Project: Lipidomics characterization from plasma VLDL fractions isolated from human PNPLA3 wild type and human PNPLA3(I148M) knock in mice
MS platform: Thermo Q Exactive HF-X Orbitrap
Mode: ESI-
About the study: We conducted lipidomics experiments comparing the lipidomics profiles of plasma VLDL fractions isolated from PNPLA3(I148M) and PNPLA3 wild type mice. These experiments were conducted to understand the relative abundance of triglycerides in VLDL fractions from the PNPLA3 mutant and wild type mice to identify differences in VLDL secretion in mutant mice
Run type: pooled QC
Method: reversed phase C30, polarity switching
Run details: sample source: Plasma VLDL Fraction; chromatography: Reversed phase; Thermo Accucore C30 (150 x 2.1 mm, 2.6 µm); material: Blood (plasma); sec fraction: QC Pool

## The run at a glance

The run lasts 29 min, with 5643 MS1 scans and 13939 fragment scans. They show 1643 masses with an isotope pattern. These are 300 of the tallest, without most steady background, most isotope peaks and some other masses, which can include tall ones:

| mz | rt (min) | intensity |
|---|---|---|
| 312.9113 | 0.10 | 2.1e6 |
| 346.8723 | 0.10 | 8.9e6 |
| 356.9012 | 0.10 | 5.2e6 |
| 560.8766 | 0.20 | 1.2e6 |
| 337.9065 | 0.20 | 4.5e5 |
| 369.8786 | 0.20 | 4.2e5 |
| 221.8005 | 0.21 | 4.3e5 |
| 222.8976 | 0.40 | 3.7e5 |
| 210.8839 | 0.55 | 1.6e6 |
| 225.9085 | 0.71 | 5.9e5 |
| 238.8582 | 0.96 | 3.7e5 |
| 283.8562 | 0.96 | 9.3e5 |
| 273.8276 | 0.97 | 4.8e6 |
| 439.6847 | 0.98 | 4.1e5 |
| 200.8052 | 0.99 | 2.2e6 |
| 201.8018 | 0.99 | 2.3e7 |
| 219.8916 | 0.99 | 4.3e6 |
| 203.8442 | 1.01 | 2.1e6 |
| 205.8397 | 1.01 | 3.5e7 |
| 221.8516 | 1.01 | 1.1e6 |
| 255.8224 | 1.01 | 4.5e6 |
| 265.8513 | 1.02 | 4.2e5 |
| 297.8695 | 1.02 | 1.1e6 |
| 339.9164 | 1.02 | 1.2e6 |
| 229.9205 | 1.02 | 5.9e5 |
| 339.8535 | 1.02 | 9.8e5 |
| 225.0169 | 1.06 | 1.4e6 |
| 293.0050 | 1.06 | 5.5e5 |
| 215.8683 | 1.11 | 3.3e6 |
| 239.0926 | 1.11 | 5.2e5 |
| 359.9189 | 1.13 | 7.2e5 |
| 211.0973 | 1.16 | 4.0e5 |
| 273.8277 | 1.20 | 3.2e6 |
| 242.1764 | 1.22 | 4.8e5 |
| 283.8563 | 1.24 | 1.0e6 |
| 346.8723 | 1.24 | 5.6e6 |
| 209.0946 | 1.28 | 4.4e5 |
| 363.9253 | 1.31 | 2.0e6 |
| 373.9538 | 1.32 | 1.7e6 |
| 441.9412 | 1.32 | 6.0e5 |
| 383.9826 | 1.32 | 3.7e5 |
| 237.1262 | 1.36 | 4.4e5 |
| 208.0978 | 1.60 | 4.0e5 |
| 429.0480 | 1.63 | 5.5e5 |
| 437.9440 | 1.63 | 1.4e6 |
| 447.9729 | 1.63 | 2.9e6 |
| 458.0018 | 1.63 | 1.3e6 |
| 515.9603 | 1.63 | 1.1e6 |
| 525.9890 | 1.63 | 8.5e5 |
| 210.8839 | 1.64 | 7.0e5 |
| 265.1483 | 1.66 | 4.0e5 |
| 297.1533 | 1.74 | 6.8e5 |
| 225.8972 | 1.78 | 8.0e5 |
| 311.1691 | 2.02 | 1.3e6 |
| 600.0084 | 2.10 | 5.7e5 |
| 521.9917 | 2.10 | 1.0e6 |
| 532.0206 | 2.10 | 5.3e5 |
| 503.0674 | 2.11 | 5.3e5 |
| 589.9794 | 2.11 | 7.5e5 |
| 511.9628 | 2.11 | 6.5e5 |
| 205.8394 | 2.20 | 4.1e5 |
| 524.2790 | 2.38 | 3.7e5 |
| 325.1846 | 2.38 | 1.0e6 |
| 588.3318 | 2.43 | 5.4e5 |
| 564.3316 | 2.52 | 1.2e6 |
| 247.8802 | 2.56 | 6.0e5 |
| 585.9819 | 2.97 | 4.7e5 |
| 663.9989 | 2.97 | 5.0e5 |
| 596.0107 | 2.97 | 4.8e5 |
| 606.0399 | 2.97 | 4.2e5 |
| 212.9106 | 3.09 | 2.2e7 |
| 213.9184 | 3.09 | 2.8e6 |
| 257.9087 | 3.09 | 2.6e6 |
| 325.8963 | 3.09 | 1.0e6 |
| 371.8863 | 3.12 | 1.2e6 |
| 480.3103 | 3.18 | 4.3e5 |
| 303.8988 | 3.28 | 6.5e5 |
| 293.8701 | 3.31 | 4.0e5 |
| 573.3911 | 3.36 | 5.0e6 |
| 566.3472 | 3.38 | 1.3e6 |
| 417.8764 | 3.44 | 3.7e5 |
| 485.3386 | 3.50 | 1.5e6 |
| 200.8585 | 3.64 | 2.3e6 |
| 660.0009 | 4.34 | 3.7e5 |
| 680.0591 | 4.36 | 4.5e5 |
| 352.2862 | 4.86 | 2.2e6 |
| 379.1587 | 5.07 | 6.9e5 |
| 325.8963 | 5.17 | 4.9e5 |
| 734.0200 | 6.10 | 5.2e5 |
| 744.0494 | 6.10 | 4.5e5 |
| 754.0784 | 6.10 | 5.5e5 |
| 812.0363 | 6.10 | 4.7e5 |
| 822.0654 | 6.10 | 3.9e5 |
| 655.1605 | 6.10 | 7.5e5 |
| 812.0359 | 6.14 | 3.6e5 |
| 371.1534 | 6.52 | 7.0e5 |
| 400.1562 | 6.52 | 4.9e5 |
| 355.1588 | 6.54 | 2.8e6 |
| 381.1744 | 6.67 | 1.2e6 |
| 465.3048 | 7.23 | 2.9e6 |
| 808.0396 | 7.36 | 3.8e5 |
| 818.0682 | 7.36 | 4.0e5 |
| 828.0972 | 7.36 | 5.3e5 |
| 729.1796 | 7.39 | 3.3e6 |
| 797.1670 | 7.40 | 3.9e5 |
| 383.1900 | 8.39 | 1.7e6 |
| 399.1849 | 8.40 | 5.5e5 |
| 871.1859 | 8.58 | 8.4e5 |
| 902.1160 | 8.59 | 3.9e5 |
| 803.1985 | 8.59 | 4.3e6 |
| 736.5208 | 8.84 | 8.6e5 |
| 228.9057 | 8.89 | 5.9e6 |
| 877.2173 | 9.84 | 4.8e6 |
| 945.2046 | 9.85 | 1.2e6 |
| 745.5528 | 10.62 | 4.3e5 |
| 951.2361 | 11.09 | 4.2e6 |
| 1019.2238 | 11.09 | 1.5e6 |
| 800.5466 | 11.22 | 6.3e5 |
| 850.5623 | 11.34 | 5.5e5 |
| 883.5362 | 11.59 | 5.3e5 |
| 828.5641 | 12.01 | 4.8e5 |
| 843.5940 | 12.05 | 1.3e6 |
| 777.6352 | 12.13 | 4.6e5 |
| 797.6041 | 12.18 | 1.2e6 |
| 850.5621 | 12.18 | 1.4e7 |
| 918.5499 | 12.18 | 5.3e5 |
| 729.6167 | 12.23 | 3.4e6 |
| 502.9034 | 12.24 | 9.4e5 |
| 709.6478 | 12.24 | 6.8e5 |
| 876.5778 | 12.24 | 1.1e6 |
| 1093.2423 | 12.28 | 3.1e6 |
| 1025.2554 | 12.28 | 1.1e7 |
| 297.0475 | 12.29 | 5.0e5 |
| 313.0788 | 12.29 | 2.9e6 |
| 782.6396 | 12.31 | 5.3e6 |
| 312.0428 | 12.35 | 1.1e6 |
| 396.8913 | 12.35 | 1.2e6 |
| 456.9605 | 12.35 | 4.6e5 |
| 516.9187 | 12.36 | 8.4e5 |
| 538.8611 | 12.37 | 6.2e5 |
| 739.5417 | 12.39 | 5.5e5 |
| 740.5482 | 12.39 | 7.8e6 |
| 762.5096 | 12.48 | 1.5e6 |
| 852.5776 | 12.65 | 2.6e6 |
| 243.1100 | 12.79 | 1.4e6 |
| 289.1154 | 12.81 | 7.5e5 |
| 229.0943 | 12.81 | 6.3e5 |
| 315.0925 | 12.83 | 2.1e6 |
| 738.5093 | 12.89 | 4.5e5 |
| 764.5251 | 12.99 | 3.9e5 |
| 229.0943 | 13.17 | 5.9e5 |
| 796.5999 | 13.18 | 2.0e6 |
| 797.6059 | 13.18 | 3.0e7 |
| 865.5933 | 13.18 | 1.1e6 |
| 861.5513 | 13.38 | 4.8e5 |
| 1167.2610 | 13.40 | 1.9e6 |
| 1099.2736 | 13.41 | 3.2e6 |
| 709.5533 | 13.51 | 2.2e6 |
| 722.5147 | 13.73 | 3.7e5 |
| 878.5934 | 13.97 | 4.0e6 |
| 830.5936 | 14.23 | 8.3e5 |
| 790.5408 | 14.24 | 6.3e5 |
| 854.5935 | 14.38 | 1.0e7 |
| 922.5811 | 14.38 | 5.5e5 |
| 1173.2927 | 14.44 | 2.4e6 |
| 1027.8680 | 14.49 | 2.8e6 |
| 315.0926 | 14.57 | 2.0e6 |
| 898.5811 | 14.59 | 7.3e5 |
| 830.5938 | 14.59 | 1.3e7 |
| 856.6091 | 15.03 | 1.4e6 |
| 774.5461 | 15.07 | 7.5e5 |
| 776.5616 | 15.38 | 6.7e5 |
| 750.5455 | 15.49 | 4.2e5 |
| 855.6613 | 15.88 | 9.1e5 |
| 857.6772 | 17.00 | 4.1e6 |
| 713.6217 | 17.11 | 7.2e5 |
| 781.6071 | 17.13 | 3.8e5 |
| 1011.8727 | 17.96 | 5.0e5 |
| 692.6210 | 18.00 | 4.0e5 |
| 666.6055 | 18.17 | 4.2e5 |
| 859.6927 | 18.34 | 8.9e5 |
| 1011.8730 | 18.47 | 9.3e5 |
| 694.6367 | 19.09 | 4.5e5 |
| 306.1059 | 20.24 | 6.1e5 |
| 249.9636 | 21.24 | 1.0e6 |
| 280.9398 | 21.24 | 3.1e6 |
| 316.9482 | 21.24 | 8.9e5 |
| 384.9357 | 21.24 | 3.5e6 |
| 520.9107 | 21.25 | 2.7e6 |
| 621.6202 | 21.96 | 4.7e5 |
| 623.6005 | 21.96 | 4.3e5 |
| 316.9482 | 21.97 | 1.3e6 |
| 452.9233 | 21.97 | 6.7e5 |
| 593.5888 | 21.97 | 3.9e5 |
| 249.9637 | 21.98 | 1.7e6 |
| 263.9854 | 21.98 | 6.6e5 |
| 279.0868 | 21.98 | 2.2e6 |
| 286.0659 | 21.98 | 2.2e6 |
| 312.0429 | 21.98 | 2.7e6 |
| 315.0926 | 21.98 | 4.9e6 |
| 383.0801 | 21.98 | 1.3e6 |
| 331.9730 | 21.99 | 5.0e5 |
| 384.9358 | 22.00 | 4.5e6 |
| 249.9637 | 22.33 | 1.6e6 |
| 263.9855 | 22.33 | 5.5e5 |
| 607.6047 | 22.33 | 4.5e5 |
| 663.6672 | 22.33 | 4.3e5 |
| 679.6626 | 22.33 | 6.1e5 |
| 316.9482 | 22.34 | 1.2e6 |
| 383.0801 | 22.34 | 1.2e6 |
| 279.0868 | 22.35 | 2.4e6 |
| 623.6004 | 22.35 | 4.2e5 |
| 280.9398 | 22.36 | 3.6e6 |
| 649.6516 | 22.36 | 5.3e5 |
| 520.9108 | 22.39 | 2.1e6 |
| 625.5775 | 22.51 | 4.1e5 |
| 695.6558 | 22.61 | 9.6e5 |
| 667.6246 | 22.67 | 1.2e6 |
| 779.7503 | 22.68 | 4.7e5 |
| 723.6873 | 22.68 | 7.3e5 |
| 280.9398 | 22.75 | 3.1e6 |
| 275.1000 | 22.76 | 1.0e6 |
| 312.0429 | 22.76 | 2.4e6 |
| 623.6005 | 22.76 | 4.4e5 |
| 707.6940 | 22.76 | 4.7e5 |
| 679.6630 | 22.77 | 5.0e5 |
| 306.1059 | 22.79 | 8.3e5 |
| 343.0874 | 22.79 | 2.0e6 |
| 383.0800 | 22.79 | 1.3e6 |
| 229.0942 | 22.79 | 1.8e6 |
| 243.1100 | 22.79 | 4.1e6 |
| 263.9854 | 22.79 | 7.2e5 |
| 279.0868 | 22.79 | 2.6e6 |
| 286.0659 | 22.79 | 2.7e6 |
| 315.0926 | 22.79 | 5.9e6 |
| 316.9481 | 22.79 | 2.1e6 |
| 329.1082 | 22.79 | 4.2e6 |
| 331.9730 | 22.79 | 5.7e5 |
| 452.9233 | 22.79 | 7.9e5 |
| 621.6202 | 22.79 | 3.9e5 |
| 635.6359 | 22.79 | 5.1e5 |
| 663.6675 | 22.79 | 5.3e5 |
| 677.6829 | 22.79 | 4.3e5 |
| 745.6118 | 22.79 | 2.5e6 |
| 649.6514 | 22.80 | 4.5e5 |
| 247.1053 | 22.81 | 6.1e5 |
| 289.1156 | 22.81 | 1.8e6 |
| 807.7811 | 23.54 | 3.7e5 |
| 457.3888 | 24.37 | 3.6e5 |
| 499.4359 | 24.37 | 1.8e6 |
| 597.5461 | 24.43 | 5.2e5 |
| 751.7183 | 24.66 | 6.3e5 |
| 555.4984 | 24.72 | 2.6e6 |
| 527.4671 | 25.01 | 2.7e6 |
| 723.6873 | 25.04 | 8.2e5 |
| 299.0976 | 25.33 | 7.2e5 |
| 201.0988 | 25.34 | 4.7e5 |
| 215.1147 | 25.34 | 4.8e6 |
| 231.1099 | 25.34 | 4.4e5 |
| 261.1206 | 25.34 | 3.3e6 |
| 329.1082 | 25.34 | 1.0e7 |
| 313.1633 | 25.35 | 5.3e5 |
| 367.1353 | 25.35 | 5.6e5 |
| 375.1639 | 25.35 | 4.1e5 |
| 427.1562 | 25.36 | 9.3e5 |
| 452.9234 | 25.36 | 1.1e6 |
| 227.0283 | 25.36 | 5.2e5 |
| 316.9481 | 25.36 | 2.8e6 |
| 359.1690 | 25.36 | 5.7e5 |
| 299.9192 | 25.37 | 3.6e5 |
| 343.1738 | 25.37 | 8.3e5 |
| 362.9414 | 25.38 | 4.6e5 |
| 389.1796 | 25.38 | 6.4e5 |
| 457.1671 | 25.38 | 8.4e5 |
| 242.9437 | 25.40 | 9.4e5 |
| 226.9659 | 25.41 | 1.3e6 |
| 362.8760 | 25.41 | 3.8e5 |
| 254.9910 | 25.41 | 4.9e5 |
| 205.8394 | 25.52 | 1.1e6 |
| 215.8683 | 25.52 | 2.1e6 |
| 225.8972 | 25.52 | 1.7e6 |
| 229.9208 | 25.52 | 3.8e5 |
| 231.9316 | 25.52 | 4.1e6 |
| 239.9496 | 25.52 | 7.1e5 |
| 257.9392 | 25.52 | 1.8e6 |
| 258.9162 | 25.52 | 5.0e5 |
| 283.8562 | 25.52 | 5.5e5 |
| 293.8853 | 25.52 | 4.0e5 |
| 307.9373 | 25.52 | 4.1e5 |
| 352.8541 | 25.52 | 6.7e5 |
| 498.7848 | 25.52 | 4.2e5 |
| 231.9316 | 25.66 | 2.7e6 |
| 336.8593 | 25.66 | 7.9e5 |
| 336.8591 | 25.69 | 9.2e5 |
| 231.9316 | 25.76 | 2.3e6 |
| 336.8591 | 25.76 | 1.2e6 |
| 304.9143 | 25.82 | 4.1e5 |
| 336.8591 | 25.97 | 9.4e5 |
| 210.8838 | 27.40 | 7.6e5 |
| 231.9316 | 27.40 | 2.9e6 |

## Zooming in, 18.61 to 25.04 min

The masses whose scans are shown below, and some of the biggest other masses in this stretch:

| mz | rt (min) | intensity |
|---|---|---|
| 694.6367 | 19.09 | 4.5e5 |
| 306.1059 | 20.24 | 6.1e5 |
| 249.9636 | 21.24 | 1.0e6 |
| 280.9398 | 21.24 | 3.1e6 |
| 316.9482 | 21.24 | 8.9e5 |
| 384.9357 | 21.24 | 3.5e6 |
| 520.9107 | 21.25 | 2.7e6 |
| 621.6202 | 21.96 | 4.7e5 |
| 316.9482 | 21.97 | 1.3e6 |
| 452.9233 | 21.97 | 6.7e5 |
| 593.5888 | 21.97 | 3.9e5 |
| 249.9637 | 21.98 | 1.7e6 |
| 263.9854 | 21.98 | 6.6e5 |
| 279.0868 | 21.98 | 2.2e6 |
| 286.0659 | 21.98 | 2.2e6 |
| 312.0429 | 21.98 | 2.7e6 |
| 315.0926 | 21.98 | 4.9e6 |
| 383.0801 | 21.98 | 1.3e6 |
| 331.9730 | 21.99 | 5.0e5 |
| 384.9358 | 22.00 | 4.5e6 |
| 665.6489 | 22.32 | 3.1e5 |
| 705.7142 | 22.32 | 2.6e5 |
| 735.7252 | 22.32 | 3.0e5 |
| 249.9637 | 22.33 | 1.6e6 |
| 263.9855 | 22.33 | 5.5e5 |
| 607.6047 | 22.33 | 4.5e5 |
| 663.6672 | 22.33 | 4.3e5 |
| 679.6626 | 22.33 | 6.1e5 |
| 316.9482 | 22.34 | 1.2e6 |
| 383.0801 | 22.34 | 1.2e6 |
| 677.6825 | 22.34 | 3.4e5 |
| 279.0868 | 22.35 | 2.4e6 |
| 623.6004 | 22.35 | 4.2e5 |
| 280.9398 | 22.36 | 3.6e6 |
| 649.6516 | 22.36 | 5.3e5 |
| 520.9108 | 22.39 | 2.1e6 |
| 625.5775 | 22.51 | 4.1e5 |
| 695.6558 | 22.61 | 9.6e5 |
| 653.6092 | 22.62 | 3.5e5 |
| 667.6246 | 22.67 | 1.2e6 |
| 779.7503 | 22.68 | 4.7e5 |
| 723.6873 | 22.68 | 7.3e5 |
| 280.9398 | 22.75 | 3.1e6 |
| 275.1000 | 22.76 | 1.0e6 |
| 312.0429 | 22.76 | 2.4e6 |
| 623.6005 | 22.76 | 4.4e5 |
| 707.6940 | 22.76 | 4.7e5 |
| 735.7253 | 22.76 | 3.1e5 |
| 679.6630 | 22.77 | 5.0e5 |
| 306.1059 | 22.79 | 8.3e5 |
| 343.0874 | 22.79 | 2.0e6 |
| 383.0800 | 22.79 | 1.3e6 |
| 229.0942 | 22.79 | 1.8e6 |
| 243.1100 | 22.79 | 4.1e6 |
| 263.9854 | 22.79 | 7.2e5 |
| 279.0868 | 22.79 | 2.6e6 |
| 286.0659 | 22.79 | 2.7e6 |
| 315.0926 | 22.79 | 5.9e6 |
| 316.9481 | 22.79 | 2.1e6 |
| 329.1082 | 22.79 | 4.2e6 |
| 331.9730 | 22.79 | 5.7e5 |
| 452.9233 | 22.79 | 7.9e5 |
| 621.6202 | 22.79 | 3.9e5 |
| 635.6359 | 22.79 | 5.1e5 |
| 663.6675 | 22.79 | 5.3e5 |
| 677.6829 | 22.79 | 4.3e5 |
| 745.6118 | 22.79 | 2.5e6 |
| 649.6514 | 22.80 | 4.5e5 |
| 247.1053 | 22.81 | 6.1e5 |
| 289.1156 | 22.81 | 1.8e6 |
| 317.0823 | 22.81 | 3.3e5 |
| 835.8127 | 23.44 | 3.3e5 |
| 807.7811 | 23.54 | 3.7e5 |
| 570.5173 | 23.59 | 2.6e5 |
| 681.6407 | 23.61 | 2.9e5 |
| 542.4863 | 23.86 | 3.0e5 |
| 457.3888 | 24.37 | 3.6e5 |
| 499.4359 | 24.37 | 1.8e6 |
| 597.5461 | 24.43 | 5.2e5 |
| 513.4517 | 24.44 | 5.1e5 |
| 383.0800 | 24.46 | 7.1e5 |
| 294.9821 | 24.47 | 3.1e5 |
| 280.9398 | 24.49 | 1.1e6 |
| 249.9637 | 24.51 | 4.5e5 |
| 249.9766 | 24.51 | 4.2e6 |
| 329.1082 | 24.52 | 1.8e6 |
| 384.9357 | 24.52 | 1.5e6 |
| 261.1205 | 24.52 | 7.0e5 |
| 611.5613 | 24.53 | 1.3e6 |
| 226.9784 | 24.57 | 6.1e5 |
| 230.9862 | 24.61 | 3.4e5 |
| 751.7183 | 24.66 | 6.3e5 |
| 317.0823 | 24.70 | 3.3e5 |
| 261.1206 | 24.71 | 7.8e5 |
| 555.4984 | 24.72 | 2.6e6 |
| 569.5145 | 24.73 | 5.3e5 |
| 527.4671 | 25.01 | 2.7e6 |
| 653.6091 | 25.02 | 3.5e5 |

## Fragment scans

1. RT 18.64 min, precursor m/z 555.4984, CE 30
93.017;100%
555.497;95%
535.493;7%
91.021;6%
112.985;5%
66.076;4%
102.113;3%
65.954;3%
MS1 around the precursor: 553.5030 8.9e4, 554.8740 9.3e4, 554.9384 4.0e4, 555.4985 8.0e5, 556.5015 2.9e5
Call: Ion formula probably C34H67O5-. Another ion of the same compound would help confirm this. Much of the strong signal is not assigned to this ion.

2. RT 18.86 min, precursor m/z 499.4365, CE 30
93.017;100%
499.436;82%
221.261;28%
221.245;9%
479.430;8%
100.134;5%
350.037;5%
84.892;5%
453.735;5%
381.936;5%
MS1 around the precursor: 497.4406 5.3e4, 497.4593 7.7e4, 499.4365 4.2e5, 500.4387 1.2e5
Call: Ion formula probably C30H59O5-. Another ion of the same compound would help confirm this. Much of the strong signal is not assigned to this ion.

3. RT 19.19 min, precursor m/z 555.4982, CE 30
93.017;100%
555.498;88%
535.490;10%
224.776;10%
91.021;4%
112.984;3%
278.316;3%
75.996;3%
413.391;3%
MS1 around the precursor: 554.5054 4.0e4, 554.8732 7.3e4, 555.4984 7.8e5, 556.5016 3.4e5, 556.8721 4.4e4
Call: Ion formula probably C34H67O5-. Another ion of the same compound would help confirm this. Much of the strong signal is not assigned to this ion.

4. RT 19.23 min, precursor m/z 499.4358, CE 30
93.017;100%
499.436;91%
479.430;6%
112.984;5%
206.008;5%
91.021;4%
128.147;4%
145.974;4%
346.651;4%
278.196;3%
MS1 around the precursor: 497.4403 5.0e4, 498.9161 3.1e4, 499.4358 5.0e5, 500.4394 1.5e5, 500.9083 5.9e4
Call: Ion formula probably C30H59O5-. Another ion of the same compound would help confirm this. Much of the strong signal is not assigned to this ion.

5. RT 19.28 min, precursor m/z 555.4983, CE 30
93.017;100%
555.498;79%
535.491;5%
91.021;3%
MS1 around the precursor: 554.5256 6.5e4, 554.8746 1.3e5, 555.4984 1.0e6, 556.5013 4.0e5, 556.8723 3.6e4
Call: Ion formula probably C34H67O5-. Another ion of the same compound would help confirm this. Much of the strong signal is not assigned to this ion.

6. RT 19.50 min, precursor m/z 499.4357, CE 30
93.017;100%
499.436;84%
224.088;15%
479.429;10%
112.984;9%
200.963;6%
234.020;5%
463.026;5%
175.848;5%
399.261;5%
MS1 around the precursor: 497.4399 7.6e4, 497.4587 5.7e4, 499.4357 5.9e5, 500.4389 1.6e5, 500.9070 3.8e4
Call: The ion is C30H59O5-. Another ion of the same compound would help confirm this. Much of the strong signal is not assigned to this ion.

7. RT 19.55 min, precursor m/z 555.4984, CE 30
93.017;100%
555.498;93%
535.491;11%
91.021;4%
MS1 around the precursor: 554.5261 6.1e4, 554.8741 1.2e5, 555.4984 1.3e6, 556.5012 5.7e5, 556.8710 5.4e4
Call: Ion formula probably C34H67O5-. Another ion of the same compound would help confirm this. Much of the strong signal is not assigned to this ion.

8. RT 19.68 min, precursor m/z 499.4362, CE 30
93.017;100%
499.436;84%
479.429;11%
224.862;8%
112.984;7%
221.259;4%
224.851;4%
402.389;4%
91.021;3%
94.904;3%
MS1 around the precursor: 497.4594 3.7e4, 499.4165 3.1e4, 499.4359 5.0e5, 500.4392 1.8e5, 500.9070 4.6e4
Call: The ion is C30H59O5-. Another ion of the same compound would help confirm this. Much of the strong signal is not assigned to this ion.

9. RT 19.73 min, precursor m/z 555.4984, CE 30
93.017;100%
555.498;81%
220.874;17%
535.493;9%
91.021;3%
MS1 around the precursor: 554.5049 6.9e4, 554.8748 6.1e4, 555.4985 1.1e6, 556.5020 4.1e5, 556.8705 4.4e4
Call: Ion formula probably C34H67O5-. Another ion of the same compound would help confirm this. Much of the strong signal is not assigned to this ion.

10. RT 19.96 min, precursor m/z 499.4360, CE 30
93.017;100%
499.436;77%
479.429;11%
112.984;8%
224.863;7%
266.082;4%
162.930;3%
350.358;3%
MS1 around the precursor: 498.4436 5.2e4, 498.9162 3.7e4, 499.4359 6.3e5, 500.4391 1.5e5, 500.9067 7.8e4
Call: Ion formula probably C30H59O5-. Another ion of the same compound would help confirm this. Much of the strong signal is not assigned to this ion.

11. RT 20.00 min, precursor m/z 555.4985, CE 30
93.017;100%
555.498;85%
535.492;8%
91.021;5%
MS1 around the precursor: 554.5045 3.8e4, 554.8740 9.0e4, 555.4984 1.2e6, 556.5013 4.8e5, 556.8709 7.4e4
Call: Ion formula probably C34H67O5-. Another ion of the same compound would help confirm this. Much of the strong signal is not assigned to this ion.

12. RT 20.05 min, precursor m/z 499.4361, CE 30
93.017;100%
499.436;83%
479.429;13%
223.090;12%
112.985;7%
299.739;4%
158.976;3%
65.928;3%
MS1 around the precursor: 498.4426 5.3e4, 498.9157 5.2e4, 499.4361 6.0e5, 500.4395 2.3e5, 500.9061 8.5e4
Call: The ion is C30H59O5-. Another ion of the same compound would help confirm this. Much of the strong signal is not assigned to this ion.

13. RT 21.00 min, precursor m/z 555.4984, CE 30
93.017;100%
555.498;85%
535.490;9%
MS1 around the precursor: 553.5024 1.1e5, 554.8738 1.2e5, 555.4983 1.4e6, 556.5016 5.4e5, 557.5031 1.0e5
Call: Ion formula probably C34H67O5-. Another ion of the same compound would help confirm this. Much of the strong signal is not assigned to this ion.

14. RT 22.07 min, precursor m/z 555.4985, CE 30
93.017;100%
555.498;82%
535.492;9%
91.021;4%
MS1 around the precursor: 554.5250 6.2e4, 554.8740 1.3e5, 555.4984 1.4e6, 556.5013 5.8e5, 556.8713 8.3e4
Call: Ion formula probably C34H67O5-. Another ion of the same compound would help confirm this. Much of the strong signal is not assigned to this ion.

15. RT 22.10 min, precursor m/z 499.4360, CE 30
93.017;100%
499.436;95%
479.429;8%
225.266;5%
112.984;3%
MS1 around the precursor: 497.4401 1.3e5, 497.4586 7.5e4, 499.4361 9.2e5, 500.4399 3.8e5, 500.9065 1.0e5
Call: The ion is C30H59O5-. Another ion of the same compound would help confirm this. Much of the strong signal is not assigned to this ion.

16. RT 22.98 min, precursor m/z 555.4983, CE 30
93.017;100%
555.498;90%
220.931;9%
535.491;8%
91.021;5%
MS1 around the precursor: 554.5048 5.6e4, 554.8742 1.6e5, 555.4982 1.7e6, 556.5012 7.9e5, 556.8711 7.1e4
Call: Ion formula probably C34H67O5-. Another ion of the same compound would help confirm this. Much of the strong signal is not assigned to this ion.

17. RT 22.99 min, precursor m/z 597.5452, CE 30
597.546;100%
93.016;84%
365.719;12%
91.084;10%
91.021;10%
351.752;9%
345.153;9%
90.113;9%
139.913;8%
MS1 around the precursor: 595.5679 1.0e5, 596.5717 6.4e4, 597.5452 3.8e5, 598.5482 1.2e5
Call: Ion formula probably C37H73O5-. Another ion of the same compound would help confirm this.

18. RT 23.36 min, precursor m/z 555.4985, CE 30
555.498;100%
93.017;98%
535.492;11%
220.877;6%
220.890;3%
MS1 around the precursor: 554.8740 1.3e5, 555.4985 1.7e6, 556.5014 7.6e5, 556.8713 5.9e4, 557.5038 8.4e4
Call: Ion formula probably C34H67O5-. Another ion of the same compound would help confirm this. Much of the strong signal is not assigned to this ion.

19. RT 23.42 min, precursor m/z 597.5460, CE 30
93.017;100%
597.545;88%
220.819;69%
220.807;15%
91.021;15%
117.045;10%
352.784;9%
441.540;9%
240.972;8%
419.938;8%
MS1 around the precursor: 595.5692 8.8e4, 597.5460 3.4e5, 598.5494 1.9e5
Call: Ion formula probably C37H73O5-. Another ion of the same compound would help confirm this. Much of the strong signal is not assigned to this ion.

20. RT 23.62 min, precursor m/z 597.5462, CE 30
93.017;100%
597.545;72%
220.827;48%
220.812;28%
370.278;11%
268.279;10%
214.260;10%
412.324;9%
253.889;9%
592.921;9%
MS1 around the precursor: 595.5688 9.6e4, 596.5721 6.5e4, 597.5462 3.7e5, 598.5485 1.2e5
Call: The ion is C37H73O5-. Another ion of the same compound would help confirm this. Much of the strong signal is not assigned to this ion.

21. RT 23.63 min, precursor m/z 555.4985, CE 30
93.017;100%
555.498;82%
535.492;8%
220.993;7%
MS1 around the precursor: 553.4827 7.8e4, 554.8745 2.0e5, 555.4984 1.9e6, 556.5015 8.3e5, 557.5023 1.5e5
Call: Ion formula probably C34H67O5-. Another ion of the same compound would help confirm this. Much of the strong signal is not assigned to this ion.

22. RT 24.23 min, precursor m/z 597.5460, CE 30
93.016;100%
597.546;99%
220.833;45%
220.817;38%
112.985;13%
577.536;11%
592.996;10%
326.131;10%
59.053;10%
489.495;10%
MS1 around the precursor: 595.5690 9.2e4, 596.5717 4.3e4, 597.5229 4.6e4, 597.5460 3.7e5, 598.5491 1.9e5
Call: The ion is C37H73O5-. Another ion of the same compound would help confirm this. Much of the strong signal is not assigned to this ion.

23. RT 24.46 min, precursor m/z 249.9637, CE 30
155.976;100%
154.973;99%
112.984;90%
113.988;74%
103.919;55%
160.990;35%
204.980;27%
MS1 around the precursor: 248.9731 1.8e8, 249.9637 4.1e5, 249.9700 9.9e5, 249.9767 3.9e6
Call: Likely inorganic or metal-containing ion. The spectrum may be mixed.

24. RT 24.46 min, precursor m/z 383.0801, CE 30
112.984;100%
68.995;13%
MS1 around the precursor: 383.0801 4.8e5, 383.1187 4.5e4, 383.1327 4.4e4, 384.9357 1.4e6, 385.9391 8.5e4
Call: Likely inorganic or metal-containing ion.

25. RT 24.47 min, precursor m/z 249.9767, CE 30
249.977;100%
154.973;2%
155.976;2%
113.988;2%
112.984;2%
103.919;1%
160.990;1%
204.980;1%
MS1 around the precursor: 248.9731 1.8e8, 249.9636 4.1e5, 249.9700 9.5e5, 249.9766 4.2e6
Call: Likely inorganic or metal-containing ion.

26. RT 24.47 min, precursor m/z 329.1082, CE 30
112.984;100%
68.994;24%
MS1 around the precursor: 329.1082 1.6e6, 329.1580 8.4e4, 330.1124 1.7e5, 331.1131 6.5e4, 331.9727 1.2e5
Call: C10H16F3N4O5-; most likely C8H16N4O3 as [M+CF3COO]-. No structure assigned. Another ion of the same compound would help confirm this.
Peak assignments: 112.984 = C2F3O2-

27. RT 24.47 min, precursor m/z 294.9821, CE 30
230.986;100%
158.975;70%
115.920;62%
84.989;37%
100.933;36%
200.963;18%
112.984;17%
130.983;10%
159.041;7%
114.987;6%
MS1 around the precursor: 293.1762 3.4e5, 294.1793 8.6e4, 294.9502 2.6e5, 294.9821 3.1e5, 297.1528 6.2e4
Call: Likely inorganic or metal-containing ion.

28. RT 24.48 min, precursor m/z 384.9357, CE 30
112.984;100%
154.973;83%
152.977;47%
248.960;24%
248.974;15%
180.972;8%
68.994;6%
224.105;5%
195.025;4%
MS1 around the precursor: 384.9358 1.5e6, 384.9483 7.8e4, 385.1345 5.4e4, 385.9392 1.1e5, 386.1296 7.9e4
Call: Likely inorganic or metal-containing ion.

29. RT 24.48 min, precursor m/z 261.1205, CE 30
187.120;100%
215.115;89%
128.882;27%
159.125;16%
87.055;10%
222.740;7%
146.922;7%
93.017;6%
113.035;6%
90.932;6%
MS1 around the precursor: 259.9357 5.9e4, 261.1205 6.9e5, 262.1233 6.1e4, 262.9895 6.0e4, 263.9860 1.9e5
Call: Ion formula probably C9H17N4O5-.
Peak assignments: 113.035 = C4H5N2O2-; 159.125 = C6H15N4O-; 187.120 = C7H15N4O2- loss of C2H2O3; 215.115 = C8H15N4O3- loss of CH2O2

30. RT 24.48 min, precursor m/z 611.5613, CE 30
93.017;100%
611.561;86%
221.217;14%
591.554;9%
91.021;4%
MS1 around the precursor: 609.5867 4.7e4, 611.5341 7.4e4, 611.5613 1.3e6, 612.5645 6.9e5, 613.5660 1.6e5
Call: Ion formula probably C38H75O5-. Another ion of the same compound would help confirm this. Much of the strong signal is not assigned to this ion.

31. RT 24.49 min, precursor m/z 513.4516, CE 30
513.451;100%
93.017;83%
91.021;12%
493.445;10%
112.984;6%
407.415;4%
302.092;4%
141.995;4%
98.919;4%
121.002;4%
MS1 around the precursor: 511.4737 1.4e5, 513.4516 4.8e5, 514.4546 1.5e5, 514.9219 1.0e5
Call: Ion formula probably C31H61O5-. Another ion of the same compound would help confirm this.

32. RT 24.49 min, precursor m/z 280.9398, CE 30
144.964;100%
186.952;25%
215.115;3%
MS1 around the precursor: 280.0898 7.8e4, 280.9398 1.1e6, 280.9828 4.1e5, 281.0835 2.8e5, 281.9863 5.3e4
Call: Likely inorganic or metal-containing ion.

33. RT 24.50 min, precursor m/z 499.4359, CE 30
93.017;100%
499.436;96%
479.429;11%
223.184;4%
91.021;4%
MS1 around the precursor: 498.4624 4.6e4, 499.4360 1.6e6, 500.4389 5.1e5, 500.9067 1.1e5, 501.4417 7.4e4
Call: Ion formula probably C30H59O5-. Another ion of the same compound would help confirm this. Much of the strong signal is not assigned to this ion.

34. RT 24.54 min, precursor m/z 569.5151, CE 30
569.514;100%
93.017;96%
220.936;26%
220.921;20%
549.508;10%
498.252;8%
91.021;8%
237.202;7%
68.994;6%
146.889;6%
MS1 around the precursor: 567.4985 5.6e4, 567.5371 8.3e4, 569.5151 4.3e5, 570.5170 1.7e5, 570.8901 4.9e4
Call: Ion formula probably C35H69O5-. Another ion of the same compound would help confirm this. Much of the strong signal is not assigned to this ion.

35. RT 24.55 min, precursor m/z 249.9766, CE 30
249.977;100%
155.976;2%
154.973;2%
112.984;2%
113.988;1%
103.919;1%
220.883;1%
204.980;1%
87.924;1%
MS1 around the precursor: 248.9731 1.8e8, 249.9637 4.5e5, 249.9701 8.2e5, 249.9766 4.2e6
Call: Likely inorganic or metal-containing ion.

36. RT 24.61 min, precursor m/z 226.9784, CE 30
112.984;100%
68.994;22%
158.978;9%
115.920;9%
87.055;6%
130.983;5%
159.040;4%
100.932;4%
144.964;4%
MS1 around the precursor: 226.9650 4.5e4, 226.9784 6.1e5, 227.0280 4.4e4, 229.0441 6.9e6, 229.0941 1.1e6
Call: Likely inorganic or metal-containing ion.

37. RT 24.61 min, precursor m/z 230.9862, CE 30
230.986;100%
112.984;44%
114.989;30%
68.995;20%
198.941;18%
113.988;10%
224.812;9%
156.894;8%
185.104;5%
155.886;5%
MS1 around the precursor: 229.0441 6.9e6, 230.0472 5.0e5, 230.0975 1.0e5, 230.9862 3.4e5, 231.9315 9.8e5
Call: Likely inorganic or metal-containing ion.

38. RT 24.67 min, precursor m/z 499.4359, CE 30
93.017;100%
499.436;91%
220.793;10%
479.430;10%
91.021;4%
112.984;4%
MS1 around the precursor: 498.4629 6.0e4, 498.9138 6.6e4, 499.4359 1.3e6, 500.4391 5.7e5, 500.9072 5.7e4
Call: The ion is C30H59O5-. Another ion of the same compound would help confirm this. Much of the strong signal is not assigned to this ion.

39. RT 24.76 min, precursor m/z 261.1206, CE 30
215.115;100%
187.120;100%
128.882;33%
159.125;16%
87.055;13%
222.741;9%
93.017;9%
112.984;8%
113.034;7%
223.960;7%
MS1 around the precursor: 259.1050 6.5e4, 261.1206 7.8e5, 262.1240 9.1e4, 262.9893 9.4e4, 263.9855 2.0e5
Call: Ion formula probably C9H17N4O5-.
Peak assignments: 159.125 = C6H15N4O-; 187.120 = C7H15N4O2- loss of C2H2O3; 215.115 = C8H15N4O3- loss of CH2O2

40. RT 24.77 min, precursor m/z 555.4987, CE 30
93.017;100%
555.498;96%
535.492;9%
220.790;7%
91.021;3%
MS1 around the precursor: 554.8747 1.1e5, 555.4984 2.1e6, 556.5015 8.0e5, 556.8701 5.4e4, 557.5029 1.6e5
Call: Ion formula probably C34H67O5-. Another ion of the same compound would help confirm this. Much of the strong signal is not assigned to this ion.

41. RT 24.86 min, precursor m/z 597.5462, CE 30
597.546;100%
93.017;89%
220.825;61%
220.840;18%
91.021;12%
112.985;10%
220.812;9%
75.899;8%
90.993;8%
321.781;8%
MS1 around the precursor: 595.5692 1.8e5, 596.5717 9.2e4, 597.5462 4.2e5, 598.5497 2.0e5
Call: Ion formula probably C37H73O5-. Another ion of the same compound would help confirm this. Much of the strong signal is not assigned to this ion.

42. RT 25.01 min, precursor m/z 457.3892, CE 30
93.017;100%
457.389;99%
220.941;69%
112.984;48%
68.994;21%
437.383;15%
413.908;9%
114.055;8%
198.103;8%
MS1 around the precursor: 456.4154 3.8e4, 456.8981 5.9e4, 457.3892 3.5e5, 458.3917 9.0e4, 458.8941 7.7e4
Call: Ion formula probably C27H53O5-. Another ion of the same compound would help confirm this. Much of the strong signal is not assigned to this ion.

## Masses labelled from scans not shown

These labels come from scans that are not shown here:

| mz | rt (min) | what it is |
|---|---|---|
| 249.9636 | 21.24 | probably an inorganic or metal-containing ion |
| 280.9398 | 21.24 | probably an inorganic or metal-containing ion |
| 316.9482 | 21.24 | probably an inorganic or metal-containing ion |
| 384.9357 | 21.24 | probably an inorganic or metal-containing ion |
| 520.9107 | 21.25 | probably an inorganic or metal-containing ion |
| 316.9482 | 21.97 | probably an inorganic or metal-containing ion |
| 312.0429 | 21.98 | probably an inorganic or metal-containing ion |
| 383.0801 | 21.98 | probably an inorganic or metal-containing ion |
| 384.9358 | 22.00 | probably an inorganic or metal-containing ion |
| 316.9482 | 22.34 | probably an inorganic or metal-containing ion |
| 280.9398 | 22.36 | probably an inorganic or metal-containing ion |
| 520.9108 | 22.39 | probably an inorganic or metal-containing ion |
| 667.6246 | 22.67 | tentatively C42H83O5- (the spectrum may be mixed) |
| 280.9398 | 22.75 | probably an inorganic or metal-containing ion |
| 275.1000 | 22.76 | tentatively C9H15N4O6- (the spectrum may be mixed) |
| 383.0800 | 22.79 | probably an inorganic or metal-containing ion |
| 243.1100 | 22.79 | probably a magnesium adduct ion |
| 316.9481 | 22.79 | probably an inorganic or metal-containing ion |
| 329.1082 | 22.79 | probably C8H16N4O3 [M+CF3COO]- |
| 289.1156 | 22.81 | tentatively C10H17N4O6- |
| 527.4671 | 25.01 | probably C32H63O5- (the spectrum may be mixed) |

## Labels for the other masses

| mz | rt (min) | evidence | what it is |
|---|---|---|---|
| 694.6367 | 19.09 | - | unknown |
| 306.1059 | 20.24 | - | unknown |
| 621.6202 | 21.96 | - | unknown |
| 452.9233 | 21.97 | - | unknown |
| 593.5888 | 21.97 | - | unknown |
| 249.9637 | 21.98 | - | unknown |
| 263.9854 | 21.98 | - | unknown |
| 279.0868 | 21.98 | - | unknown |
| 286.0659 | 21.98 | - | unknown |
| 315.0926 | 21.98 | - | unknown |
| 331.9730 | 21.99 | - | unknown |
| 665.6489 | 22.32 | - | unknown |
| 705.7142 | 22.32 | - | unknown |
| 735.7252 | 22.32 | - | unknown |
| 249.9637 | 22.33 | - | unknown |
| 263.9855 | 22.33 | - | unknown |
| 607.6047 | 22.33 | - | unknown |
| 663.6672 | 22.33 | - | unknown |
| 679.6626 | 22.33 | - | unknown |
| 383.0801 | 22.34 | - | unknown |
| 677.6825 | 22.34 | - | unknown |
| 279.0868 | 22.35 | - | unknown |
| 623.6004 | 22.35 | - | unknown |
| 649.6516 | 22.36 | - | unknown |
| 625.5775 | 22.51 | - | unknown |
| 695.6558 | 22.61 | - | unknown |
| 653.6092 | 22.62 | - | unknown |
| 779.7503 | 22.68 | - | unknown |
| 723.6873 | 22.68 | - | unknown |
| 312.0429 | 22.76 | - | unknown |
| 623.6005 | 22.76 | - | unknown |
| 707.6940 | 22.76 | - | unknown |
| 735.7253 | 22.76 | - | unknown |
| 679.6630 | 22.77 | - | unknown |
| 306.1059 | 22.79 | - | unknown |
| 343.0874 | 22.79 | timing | probably [M+HCOO+HCOONa]- of the molecule that gives 275.1000 (tentatively C8H14N4O4) |
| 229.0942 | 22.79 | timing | probably [M-H]- of the molecule that gives 275.1000 (tentatively C8H14N4O4) |
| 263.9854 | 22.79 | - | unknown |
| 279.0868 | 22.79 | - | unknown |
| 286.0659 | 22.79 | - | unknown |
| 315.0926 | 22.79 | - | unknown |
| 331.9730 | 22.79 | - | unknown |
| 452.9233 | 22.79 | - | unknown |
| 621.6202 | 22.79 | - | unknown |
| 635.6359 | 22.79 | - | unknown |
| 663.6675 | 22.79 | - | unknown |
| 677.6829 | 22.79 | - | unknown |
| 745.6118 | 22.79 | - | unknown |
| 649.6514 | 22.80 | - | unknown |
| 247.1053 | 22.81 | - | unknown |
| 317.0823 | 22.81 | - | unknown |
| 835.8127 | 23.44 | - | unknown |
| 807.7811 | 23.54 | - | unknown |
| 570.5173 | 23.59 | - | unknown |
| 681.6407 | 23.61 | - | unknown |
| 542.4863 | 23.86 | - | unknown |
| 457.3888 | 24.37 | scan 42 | tentatively C27H53O5- (the spectrum may be mixed) |
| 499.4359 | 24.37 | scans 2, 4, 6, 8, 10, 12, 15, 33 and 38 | tentatively C30H59O5- (the spectrum may be mixed) |
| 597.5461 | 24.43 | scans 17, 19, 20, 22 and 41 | tentatively C37H73O5- |
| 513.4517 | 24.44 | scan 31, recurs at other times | tentatively C31H61O5- (perhaps background, or a peak's tail) |
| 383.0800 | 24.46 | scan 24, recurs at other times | probably an inorganic or metal-containing ion (perhaps background, or a peak's tail) |
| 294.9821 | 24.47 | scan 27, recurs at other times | probably an inorganic or metal-containing ion (perhaps background, or a peak's tail) |
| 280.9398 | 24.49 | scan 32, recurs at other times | probably an inorganic or metal-containing ion (perhaps background, or a peak's tail) |
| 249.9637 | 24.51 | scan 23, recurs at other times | probably an inorganic or metal-containing ion (perhaps background, or a peak's tail) |
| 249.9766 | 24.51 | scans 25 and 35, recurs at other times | probably an inorganic or metal-containing ion (perhaps background, or a peak's tail) |
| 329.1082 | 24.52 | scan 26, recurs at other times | probably C8H16N4O3 [M+CF3COO]- (perhaps background, or a peak's tail) |
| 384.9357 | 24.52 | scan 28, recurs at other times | probably an inorganic or metal-containing ion (perhaps background, or a peak's tail) |
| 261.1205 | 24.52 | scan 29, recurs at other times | tentatively C9H17N4O5- (perhaps background, or a peak's tail) |
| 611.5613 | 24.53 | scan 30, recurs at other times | tentatively C38H75O5- (the spectrum may be mixed) (perhaps background, or a peak's tail) |
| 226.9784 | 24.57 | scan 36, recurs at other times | probably an inorganic or metal-containing ion (perhaps background, or a peak's tail) |
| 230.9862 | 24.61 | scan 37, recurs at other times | probably an inorganic or metal-containing ion (perhaps background, or a peak's tail) |
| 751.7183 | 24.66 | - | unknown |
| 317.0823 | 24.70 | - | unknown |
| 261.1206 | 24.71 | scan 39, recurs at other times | tentatively C9H17N4O5- (perhaps background, or a peak's tail) |
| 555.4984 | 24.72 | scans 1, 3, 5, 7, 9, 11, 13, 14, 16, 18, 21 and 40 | tentatively C34H67O5- (the spectrum may be mixed) |
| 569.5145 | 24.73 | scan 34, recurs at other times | tentatively C35H69O5- (the spectrum may be mixed) (perhaps background, or a peak's tail) |
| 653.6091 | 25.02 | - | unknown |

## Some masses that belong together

- At 22.76 min, 3 masses probably come from one molecule, C8H14N4O4: 275.1000 [M+HCOO]-, 229.0942 [M-H]- and 343.0874 [M+HCOO+HCOONa]-.